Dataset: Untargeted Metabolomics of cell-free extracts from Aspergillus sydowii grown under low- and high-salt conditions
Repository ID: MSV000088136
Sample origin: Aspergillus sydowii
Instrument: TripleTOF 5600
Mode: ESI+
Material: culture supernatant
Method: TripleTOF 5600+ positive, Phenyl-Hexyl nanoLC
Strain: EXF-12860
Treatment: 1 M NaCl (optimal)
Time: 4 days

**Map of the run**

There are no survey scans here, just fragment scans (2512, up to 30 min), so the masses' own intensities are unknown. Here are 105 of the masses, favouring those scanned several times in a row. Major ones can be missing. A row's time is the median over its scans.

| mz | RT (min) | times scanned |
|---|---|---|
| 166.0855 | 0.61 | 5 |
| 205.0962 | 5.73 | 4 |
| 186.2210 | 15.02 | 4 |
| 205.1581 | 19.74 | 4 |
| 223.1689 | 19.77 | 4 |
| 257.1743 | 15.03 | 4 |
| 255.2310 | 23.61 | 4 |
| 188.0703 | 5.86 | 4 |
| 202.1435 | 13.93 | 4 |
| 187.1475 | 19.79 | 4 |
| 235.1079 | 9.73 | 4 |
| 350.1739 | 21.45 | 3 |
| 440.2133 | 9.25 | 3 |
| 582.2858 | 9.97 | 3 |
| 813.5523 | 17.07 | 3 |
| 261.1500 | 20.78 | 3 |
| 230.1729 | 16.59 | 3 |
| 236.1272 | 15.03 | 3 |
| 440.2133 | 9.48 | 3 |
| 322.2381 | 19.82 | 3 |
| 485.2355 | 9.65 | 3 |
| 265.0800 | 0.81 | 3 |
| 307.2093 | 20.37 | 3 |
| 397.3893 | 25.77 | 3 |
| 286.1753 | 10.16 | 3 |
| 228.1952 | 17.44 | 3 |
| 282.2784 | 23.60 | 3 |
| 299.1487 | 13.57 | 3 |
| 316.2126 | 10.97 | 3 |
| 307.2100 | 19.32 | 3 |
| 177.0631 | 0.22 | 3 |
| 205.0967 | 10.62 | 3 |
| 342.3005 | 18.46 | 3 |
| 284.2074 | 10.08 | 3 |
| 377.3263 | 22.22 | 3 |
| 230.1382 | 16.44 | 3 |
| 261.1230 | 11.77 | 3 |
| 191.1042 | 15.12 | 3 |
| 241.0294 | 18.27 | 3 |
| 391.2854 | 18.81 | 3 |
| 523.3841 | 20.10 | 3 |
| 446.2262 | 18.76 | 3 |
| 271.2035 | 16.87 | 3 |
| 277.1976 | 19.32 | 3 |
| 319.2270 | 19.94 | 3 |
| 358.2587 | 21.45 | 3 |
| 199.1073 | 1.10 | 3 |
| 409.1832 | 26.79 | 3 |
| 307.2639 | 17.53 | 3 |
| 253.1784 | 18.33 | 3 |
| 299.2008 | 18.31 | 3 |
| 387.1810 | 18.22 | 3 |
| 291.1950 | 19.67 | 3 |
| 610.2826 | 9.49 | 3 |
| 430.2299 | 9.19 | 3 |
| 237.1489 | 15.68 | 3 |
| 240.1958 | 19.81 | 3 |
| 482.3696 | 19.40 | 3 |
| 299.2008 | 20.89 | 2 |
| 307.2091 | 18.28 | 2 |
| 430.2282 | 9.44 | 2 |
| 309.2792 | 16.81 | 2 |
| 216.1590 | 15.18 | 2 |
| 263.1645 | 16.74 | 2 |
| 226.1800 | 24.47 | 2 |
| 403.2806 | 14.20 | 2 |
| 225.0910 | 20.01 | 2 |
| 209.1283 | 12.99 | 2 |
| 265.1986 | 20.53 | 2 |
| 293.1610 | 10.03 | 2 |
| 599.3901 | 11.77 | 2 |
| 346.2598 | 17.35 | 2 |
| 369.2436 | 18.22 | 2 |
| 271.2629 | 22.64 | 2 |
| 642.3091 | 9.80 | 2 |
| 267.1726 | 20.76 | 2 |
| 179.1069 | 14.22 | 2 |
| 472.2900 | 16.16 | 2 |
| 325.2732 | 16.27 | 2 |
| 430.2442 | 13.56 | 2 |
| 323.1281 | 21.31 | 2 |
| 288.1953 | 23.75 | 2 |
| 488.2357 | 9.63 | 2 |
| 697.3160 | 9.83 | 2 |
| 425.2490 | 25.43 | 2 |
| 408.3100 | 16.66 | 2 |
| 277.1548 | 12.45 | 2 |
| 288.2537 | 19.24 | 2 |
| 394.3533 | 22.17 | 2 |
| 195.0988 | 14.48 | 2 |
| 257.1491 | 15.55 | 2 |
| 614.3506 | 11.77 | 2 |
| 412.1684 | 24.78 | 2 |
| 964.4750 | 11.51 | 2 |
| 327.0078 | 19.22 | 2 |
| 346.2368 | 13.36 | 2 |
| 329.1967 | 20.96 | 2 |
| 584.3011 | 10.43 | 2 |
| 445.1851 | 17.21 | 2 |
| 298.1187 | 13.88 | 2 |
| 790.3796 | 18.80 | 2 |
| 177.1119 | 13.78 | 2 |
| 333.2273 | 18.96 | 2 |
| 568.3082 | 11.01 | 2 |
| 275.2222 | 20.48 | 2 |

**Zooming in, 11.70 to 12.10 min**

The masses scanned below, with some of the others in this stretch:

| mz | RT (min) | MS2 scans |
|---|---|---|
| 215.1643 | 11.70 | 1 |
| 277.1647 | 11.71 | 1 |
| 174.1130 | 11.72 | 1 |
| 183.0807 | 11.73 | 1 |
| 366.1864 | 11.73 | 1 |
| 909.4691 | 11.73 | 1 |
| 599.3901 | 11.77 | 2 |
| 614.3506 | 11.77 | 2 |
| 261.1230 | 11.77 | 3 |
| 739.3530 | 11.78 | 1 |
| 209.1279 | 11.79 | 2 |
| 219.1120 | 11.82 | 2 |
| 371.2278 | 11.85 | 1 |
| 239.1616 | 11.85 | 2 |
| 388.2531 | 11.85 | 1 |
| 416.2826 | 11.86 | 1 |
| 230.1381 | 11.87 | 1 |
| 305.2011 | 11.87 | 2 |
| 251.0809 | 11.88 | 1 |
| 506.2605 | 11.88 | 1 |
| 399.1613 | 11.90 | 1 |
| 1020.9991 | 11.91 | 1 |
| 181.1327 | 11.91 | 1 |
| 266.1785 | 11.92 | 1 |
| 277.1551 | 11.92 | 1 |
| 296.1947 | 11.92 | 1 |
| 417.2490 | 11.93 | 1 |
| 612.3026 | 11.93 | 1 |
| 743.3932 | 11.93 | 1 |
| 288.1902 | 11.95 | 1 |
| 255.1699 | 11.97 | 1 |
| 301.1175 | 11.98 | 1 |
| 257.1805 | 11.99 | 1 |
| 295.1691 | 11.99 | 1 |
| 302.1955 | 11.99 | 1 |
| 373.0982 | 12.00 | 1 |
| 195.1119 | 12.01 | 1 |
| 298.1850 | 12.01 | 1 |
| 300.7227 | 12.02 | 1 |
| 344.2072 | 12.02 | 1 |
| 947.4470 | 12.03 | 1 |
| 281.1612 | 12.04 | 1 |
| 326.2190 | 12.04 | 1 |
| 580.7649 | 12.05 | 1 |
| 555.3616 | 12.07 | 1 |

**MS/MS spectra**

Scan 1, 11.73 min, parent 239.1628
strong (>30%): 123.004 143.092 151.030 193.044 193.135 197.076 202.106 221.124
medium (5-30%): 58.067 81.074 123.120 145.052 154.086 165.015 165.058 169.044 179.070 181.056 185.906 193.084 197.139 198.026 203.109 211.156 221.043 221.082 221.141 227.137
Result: The ion is C12H24NaO3+. Another ion of the same compound would help confirm this.

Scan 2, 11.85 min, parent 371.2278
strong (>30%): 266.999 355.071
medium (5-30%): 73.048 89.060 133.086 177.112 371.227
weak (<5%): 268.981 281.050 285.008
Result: Reads as siloxane background ion.

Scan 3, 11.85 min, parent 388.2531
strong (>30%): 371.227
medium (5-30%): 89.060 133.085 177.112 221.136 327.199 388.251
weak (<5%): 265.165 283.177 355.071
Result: Best structure, with high confidence: Octaethylene glycol, OCCOCCOCCOCCOCCOCCOCCOCCO (C16H34O9, [M+NH4]+). Class: Organooxygen compounds.
Possible structures for C16H34O9 [M+NH4]+ (probability): Octaethylene glycol, OCCOCCOCCOCCOCCOCCOCCOCCO (0.91); other (0.09)
Annotated peaks: m/z 89.060 C4H9O2+; m/z 133.085 C6H13O3+; m/z 177.112 C8H17O4+; m/z 327.199 C14H31O8+ (loss of C2H7NO); m/z 371.227 C16H35O9+ (loss of NH3); m/z 388.251 precursor

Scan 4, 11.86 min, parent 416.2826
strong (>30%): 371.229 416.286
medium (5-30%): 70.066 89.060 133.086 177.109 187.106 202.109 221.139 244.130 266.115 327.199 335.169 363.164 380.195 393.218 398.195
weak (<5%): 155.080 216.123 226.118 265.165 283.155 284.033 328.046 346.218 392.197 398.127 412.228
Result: Small ions: 89.060 C4H9O2+, 70.066 C4H8N+.

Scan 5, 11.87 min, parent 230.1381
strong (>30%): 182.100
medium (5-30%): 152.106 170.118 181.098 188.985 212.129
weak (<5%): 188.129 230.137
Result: Tentative composition C11H20NO4+. The call may need more than this one scan. Some main peaks are unassigned, so the spectrum may be mixed.

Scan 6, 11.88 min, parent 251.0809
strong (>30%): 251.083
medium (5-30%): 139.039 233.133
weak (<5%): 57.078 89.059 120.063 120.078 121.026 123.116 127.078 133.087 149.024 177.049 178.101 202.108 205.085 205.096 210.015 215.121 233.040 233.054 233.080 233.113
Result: Likely formula C10H16N2O2S ([M+Na]+, ion C10H16N2NaO2S+). Another ion of the same compound would help confirm this.
Annotated peaks: m/z 120.078 C6H11NNa+; m/z 121.026 C5H6NaO2+; m/z 123.116 C9H15+; m/z 177.049 C9H9N2S+; m/z 251.083 precursor

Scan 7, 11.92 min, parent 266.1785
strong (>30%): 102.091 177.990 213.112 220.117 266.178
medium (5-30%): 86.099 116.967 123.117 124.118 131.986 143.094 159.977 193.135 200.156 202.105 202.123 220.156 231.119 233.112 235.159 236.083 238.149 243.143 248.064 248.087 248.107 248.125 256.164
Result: Mass differences fit C2H4 to 238.149.

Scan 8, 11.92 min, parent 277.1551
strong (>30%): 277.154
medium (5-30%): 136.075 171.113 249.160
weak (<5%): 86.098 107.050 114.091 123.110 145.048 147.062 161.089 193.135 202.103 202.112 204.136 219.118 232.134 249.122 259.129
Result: C15H20N2O3, [M+H]+: Cyclo(Tyr-Leu) or an isomer (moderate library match). CC(C)CC1NC(=O)C(Cc2ccc(O)cc2)NC1=O. Class: Organic acids and derivatives > Carboxylic acids and derivatives.
Annotated peaks: m/z 86.098 C5H12N+; m/z 107.050 C7H7O+; m/z 136.075 C8H10NO+; m/z 171.113 C8H15N2O2+; m/z 232.134 C14H18NO2+ (loss of CH3NO); m/z 249.160 C14H21N2O2+ (loss of CO); m/z 277.154 precursor

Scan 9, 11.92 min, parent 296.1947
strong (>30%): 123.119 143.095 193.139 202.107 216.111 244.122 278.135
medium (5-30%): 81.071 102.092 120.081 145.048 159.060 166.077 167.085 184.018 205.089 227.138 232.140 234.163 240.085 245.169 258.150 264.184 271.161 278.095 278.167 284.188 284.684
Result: Small ions: 120.081 C8H10N+, 81.071 C6H9+.

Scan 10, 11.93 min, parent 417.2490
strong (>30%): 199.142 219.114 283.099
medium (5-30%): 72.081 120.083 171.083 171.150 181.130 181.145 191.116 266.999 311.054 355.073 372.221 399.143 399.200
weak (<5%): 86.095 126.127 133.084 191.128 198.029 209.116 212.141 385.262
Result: Tentative composition C22H33N4O4+.

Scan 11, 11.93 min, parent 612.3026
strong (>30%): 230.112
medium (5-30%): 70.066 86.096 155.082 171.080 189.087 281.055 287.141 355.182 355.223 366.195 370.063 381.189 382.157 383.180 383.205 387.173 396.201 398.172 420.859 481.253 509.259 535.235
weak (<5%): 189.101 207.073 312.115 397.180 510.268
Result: Small ions: 86.096 C5H12N+, 70.066 C4H8N+.

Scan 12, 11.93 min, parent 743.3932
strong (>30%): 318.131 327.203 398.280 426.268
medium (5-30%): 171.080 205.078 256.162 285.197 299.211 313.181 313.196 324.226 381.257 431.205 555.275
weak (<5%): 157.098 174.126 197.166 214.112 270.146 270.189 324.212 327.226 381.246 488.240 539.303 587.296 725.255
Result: Unknown.

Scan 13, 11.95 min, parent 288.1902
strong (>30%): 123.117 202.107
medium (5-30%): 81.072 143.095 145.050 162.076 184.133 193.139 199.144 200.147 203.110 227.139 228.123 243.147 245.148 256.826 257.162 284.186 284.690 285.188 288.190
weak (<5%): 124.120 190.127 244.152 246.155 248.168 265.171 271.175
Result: Small ions: 123.117 C9H15+, 81.072 C6H9+.

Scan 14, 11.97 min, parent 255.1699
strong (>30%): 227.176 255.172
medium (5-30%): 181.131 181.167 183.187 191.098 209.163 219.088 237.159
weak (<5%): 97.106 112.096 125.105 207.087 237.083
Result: Ranked ion formulas (unconfirmed): C13H23N2O3+ 0.83. The first would be C13H22N2O3 as [M+H]+. Assuming C13H23N2O3+: fragment formulas: 237.159 C13H21N2O2+, 227.176 C12H23N2O2+, 209.163 C12H21N2O+, 183.187 C11H23N2+. Mass differences fit CO to 227.176, CH2O2 to 209.163.

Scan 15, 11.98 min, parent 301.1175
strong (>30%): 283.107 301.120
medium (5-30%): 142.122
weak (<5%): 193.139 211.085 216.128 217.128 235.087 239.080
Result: Likely formula C16H16N2O4 ([M+H]+, ion C16H17N2O4+).
Annotated peaks: m/z 283.107 C16H15N2O3+ (loss of H2O); m/z 301.120 precursor

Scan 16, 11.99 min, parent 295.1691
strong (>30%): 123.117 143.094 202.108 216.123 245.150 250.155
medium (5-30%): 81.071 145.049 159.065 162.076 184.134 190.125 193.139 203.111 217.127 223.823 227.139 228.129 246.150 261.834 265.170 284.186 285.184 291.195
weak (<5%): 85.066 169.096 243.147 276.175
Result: Ranked ion formulas (unconfirmed): C12H27N2O4S+ 0.09. Small ions: 81.071 C6H9+.

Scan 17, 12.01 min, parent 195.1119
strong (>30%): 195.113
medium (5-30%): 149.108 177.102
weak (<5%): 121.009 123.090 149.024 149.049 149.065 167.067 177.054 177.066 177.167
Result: The ion is C10H15N2O2+. This scan alone may not settle the call.
Annotated peaks: m/z 123.090 C7H11N2+ (loss of C3H4O2); m/z 149.108 C9H13N2+ (loss of CH2O2); m/z 177.102 C10H13N2O+ (loss of H2O); m/z 195.113 precursor

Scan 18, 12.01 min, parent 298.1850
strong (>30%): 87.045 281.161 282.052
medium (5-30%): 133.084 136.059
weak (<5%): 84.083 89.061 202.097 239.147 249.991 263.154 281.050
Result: Likely formula C12H24O7 ([M+NH4]+, ion C12H28NO7+).
Possible structures for C12H24O7 [M+NH4]+ (probability): CC(=O)OCCOCCOCCOCCOCCO (in silico) (0.14); O=CCOCCOCCOCCOCCOCCO (0.10); other (0.76)
Annotated peaks: m/z 87.045 C4H7O2+; m/z 281.161 C12H25O7+ (loss of NH3)

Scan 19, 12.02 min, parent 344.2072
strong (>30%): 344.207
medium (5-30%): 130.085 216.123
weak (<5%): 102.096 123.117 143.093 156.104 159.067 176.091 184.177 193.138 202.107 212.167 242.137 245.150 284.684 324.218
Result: Ranked ion formulas (unconfirmed): C17H30NO6+ 0.68. Assuming C17H30NO6+: fragments: 242.137 C12H20NO4+, 216.123 C10H18NO4+, 212.167 C12H22NO2+, 202.107 C9H16NO4+, 156.104 C8H14NO2+, 123.117 C9H15+.

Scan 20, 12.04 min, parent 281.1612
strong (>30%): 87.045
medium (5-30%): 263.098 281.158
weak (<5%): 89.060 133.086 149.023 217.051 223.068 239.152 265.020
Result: Likely formula C12H24O7 ([M+H]+, ion C12H25O7+).
Possible structures for C12H24O7 [M+H]+ (probability): CC(=O)OCCOCCOCCOCCOCCO (in silico) (0.20); other (0.80)
Annotated peaks: m/z 87.045 C4H7O2+; m/z 89.060 C4H9O2+; m/z 133.086 C6H13O3+; m/z 281.158 precursor

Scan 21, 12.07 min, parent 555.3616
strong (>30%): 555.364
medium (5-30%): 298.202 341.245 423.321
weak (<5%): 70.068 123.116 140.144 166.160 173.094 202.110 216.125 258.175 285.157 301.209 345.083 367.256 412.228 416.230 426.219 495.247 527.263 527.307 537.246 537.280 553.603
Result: Mass differences fit C5H8O4 to 423.321. Small ions: 166.160 C11H20N+, 140.144 C9H18N+.

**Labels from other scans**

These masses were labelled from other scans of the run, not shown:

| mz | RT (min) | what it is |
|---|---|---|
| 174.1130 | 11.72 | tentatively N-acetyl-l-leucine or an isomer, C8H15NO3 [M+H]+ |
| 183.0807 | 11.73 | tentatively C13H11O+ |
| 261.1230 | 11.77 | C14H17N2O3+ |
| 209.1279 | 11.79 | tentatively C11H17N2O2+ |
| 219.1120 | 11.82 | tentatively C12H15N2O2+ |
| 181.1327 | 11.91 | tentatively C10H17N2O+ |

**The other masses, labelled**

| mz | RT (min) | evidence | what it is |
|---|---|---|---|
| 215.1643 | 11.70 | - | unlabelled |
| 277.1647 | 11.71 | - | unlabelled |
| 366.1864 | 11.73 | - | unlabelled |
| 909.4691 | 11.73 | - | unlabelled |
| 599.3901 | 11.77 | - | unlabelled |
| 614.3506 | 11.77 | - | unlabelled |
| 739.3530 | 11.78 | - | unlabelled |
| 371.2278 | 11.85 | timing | probably [M+H]+ of the molecule that gives 388.2531 (Octaethylene glycol), usually a lab contaminant |
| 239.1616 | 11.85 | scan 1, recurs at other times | probably C12H24NaO3+ (perhaps background, or a peak's tail) |
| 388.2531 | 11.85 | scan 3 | Octaethylene glycol, C16H34O9 [M+NH4]+, usually a lab contaminant |
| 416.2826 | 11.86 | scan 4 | unlabelled |
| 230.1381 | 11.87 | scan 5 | tentatively C11H20NO4+ (the spectrum may be mixed) |
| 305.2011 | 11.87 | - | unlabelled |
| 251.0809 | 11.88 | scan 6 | probably C10H16N2O2S [M+Na]+ |
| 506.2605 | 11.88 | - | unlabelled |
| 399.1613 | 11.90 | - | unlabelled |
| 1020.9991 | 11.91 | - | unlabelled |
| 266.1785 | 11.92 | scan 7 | unlabelled |
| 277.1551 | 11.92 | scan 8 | tentatively Cyclo(Tyr-Leu) or an isomer, C15H20N2O3 [M+H]+ |
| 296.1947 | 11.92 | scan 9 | unlabelled |
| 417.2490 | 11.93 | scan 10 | tentatively C22H33N4O4+ |
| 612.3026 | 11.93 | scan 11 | unlabelled |
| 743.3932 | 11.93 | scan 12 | unlabelled |
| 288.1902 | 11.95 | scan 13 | unlabelled |
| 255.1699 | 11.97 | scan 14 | unlabelled |
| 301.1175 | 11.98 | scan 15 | probably C16H16N2O4 [M+H]+ |
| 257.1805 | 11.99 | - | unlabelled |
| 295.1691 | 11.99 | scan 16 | unlabelled |
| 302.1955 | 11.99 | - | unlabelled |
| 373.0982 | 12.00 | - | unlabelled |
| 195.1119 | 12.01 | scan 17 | probably C10H15N2O2+ |
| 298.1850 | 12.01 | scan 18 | probably C12H24O7 [M+NH4]+ |
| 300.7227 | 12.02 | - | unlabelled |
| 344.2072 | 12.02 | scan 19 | unlabelled |
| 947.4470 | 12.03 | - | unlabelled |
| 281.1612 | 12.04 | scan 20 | probably C12H24O7 [M+H]+ |
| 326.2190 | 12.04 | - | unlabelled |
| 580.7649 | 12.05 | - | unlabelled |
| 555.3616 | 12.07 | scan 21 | unlabelled |

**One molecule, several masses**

- At 11.85 min, 2 masses probably come from one molecule, Octaethylene glycol (C16H34O9), usually a lab contaminant: 388.2531 [M+NH4]+ and 371.2278 [M+H]+.